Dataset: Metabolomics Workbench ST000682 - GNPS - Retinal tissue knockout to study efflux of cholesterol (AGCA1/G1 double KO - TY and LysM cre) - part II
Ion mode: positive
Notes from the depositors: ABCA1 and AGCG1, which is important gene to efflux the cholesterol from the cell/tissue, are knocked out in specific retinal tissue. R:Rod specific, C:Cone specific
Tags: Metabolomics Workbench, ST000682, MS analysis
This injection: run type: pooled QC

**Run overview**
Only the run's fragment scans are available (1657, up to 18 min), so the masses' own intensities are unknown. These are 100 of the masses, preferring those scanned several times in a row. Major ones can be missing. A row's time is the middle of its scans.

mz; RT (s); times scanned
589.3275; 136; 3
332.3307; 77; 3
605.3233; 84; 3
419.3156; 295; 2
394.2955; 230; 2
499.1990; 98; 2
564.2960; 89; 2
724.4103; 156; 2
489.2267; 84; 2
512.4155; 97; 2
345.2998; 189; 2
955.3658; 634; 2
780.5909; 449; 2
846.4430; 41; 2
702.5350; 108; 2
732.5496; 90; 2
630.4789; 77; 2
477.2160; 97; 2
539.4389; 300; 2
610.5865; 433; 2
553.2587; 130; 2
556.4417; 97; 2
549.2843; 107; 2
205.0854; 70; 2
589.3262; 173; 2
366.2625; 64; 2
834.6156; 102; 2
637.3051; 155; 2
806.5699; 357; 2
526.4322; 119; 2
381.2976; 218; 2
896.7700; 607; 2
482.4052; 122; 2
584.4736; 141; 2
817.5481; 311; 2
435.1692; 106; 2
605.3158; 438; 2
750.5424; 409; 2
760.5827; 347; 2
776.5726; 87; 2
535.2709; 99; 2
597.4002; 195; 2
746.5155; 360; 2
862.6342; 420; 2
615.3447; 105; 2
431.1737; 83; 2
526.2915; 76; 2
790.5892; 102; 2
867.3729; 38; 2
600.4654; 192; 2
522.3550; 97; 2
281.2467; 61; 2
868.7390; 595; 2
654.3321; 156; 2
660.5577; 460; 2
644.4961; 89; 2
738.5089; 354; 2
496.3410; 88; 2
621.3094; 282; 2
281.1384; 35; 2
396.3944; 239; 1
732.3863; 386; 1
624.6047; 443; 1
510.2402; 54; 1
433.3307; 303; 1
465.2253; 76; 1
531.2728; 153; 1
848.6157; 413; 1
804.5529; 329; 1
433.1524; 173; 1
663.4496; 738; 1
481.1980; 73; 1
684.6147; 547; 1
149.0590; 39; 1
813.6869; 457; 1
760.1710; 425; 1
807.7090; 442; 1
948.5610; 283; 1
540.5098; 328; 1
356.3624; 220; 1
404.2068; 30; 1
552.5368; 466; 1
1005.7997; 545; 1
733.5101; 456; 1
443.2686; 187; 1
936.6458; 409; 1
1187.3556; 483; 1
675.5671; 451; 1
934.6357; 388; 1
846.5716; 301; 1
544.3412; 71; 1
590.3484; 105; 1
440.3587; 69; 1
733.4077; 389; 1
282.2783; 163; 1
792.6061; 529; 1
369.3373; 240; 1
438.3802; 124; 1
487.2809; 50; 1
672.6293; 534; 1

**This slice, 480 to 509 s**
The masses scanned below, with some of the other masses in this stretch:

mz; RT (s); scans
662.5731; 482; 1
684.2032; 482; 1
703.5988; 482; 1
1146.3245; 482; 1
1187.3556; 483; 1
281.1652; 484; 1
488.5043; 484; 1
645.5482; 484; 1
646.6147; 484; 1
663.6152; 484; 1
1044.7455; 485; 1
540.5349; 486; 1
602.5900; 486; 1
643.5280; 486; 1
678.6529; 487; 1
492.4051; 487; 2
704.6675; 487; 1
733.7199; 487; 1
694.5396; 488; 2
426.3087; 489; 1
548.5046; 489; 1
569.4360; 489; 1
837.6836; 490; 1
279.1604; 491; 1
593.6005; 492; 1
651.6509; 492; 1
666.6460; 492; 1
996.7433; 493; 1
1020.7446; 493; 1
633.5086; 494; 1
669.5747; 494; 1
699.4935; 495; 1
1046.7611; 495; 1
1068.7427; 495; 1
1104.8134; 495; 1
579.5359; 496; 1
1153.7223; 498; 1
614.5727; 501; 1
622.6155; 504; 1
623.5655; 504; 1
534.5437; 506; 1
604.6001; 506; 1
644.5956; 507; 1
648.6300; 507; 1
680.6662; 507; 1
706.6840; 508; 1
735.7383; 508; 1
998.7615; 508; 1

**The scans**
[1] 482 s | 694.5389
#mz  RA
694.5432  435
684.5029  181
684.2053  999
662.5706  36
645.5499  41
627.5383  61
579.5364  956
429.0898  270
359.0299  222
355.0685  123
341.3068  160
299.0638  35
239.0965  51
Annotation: Ion formula C37H77NO8P+; adduct and structure open.

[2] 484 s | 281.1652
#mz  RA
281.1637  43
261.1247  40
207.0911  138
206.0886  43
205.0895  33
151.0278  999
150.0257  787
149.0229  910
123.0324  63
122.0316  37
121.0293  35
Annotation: Best ion formula, uncertain: C16H23O4+. The selected precursor is its M+2 isotope peak.

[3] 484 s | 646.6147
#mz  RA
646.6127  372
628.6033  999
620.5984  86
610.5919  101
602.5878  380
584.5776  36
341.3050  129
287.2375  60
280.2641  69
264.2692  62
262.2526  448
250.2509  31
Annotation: Likely formula C42H79NO3 ([M+H]+, ion C42H80NO3+). Likely class: Sphingolipids.
Peaks:
- 262.2526 = C18H32N+
- 264.2692 = C18H34N+
- 280.2641 = C18H34NO+
- 287.2375 = C20H31O+
- 341.3050 = C21H41O3+
- 602.5878 = C40H76NO2+
- 610.5919 = C42H76NO+
- 620.5984 = C40H78NO3+
- 628.6033 = C42H78NO2+
- 646.6127 = precursor

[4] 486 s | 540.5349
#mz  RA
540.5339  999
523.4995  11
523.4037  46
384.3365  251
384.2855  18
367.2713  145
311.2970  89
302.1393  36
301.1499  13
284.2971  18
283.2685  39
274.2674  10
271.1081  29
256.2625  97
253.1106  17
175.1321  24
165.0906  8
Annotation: Best ion formula, uncertain: C34H70NO3+. This scan alone may not settle the call.

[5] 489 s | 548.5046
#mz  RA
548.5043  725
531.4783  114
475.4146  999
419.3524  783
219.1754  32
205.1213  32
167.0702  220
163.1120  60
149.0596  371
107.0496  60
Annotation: [M+NH4]+ of C35H62O3; probably Irganox 1076, CCCCCCCCCCCCCCCCCCOC(=O)CCc1cc(C(C)(C)C)c(O)c(C(C)(C)C)c1 or a near isomer. Likely class: Fatty Acyls.
Peaks:
- 107.0496 = C7H7O+
- 149.0596 = C9H9O2+
- 163.1120 = C11H15O+
- 167.0702 = C9H11O3+
- 419.3524 = C27H47O3+
- 475.4146 = C31H55O3+
- 531.4783 = C35H63O3+
- 548.5043 = precursor

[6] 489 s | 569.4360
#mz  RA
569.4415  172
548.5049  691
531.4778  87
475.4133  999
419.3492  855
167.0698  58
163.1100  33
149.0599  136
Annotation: Appears at about the same time as scan 5, and together they fit one molecule, C35H62O3, as [M+NH4]+ there and [M+K]+ here. The ion is then C35H62KO3+.

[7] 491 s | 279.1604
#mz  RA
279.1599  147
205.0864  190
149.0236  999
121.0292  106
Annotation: Likely formula C16H22O4 ([M+H]+, ion C16H23O4+). Likely class: Benzene and substituted derivatives.
Peaks:
- 121.0292 = C7H5O2+
- 149.0236 = C8H5O3+
- 205.0864 = C12H13O3+
- 279.1599 = precursor
Possible structures for C16H22O4 [M+H]+ (probability):
- Octyl hydrogen phthalate, CCCCCCCCOC(=O)c1ccccc1C(=O)O (0.44)
- Dibutyl phthalate, CCCCOC(=O)c1ccccc1C(=O)OCCCC (0.13)
- Diisobutyl phthalate, CC(C)COC(=O)c1ccccc1C(=O)OCC(C)C (0.04)
- not listed (0.39)

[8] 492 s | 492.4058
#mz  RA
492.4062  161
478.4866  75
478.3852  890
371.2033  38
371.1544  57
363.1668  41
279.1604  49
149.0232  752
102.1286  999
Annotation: Best ion formula, uncertain: C30H54NO4+. This scan alone may not settle the call.
Peaks:
- 102.1286 = C6H16N+
- 149.0232 = C8H5O3+
- 279.1604 = C16H23O4+
- 492.4062 = precursor

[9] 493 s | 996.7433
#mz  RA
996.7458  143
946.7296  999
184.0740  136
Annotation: Tentatively the lipid PC 52:9 (C60H102NO8P, [M+H]+). This scan alone may not settle the call.
Peaks:
- 184.0740 = C5H15NO4P+
- 946.7296 = C56H101NO8P+
- 996.7458 = precursor

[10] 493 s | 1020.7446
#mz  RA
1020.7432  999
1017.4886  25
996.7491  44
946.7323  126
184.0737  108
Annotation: Best ion formula, uncertain: C62H103NO8P+. This scan alone may not settle the call.

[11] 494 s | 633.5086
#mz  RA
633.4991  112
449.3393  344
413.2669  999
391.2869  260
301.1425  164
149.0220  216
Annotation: Best ion formula, uncertain: C37H70NaO6+. This ion alone may not settle the call. Much of the strong signal is not assigned to this ion.

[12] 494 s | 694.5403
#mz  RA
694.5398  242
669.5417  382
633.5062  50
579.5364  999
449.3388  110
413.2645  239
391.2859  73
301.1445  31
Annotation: Best ion formula, uncertain: C37H77NO8P+. This scan alone may not settle the call.

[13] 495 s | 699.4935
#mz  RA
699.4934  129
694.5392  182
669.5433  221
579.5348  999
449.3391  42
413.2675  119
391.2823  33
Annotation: Likely formula C37H73O8P ([M+Na]+, ion C37H73NaO8P+). Likely class: Glycerophospholipids.
Peaks:
- 413.2675 = C19H42O7P+
- 449.3391 = C24H50O5P+
- 579.5348 = C35H72NaO4+
- 699.4934 = precursor

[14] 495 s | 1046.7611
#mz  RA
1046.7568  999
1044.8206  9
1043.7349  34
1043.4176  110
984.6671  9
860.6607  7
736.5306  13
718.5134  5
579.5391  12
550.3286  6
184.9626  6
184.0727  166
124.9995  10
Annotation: Likely formula C64H104NO8P ([M+H]+, ion C64H105NO8P+).
Peaks:
- 124.9995 = C2H6O4P+
- 184.0727 = C5H15NO4P+
- 1046.7568 = precursor

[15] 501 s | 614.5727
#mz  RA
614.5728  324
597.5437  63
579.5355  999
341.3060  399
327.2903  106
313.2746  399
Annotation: Level 3: DG 16:0_18:0 | C37H72O5 | [M+NH4]+. The spectrum gives chain length, not branching or attachment site.
Peaks:
- 313.2746 = C19H37O3+
- 327.2903 = C20H39O3+
- 341.3060 = C21H41O3+
- 579.5355 = C37H71O4+
- 597.5437 = C37H73O5+
- 614.5728 = precursor

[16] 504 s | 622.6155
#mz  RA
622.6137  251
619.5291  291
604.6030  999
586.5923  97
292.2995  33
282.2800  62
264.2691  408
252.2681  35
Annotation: [M+H]+ of Cer 18:1;O2/22:0, C40H79NO3 (rule-based lipid annotation). Double-bond positions are not determined.
Peaks:
- 264.2691 = C18H34N+
- 282.2800 = C18H36NO+
- 586.5923 = C40H76NO+
- 604.6030 = C40H78NO2+
- 622.6137 = precursor

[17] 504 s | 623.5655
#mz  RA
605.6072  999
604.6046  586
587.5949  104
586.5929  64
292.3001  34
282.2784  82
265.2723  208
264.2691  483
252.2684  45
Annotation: Best ion formula, uncertain: C39H75O5+. Much of the strong signal is not assigned to this ion.

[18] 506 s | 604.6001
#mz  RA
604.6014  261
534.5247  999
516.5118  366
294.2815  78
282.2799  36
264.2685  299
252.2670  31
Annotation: Tentatively the lipid Cer 40:1;O2 (C40H79NO3, [M+H-H2O]+).
Peaks:
- 264.2685 = C18H34N+
- 294.2815 = C19H36NO+
- 516.5118 = C35H66NO+
- 534.5247 = C35H68NO2+
- 604.6014 = precursor

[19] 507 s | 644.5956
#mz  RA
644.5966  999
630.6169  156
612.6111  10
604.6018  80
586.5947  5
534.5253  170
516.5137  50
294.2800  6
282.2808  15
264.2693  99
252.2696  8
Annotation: Comes out with scan 16, and together they fit one molecule, C40H79NO3, as [M+H]+ there and [M+Na]+ here. Probably Cer 40:1;O2, C40H79NO3, as [M+Na]+.
Peaks:
- 252.2696 = C17H34N+
- 264.2693 = C18H34N+
- 282.2808 = C18H36NO+
- 644.5966 = precursor

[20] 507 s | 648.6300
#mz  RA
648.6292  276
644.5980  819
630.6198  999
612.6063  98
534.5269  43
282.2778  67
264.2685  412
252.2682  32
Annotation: [M+H]+ of Cer 18:1;O2/24:1, C42H81NO3 (rule-based lipid annotation). Double-bond positions are not determined.
Peaks:
- 264.2685 = C18H34N+
- 282.2778 = C18H36NO+
- 534.5269 = C35H68NO2+
- 612.6063 = C42H78NO+
- 630.6198 = C42H80NO2+
- 648.6292 = precursor

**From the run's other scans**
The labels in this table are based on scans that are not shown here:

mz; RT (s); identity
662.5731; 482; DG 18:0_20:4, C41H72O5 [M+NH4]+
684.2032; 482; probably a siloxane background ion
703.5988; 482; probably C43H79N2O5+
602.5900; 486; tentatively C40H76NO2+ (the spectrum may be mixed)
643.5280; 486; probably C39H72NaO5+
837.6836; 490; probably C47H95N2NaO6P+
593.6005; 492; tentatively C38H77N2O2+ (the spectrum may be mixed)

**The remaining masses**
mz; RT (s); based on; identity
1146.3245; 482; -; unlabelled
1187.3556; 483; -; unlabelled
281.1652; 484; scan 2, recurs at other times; perhaps an isotope peak of C16H23O4+ (perhaps background, or a peak's tail)
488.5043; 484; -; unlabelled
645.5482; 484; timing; probably [M+H]+ of the molecule that gives 662.5731 (DG 18:0_20:4)
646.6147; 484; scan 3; probably C42H79NO3 [M+H]+
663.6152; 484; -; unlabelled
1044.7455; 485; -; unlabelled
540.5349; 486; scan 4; tentatively C34H70NO3+
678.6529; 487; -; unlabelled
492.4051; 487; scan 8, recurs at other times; tentatively C30H54NO4+ (perhaps background, or a peak's tail)
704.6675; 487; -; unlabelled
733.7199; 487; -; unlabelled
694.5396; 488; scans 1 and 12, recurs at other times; probably C37H77NO8P+ (perhaps background, or a peak's tail)
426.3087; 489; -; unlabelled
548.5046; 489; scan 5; likely Irganox 1076 or an isomer, C35H62O3 [M+NH4]+, usually a lab contaminant
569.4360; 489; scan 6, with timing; probably [M+K]+ of the molecule that gives 548.5046 (likely Irganox 1076 or an isomer), usually a lab contaminant
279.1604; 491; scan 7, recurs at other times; probably C16H22O4 [M+H]+ (perhaps background, or a peak's tail)
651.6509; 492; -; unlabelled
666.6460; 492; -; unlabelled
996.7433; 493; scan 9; tentatively PC 52:9, C60H102NO8P [M+H]+
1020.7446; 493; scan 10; tentatively C62H103NO8P+
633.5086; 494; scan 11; tentatively C37H70NaO6+ (the spectrum may be mixed)
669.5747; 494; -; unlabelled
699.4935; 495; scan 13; probably C37H73O8P [M+Na]+
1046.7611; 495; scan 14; probably C64H104NO8P [M+H]+
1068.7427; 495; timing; probably [M+Na]+ of the molecule that gives 1046.7611 (C64H104NO8P)
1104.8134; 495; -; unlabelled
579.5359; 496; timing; probably [M+H-H2O]+ of the molecule that gives 614.5727 (DG 16:0_18:0)
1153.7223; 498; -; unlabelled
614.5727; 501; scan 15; DG 16:0_18:0, C37H72O5 [M+NH4]+
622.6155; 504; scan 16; Cer 18:1;O2/22:0, C40H79NO3 [M+H]+
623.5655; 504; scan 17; tentatively C39H75O5+ (the spectrum may be mixed)
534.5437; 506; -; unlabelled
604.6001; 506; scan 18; tentatively Cer 40:1;O2, C40H79NO3 [M+H-H2O]+
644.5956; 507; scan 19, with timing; probably [M+Na]+ of the molecule that gives 622.6155 (Cer 18:1;O2/22:0)
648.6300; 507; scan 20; Cer 18:1;O2/24:1, C42H81NO3 [M+H]+
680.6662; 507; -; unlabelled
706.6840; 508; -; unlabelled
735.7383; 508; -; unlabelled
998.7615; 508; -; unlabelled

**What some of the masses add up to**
- At 482 s, 2 masses probably come from one molecule, DG 18:0_20:4 (C41H72O5): 662.5731 [M+NH4]+ and 645.5482 [M+H]+.
- At 489 s, 2 masses probably come from one molecule, likely Irganox 1076 or an isomer (C35H62O3), usually a lab contaminant: 548.5046 [M+NH4]+ and 569.4360 [M+K]+.
- At 495 s, 2 masses probably come from one molecule, C64H104NO8P: 1046.7611 [M+H]+ and 1068.7427 [M+Na]+.
- At 501 s, 2 masses probably come from one molecule, DG 16:0_18:0 (C37H72O5): 614.5727 [M+NH4]+ and 579.5359 [M+H-H2O]+.
- At 504 s, 2 masses probably come from one molecule, Cer 18:1;O2/22:0 (C40H79NO3): 622.6155 [M+H]+ and 644.5956 [M+Na]+.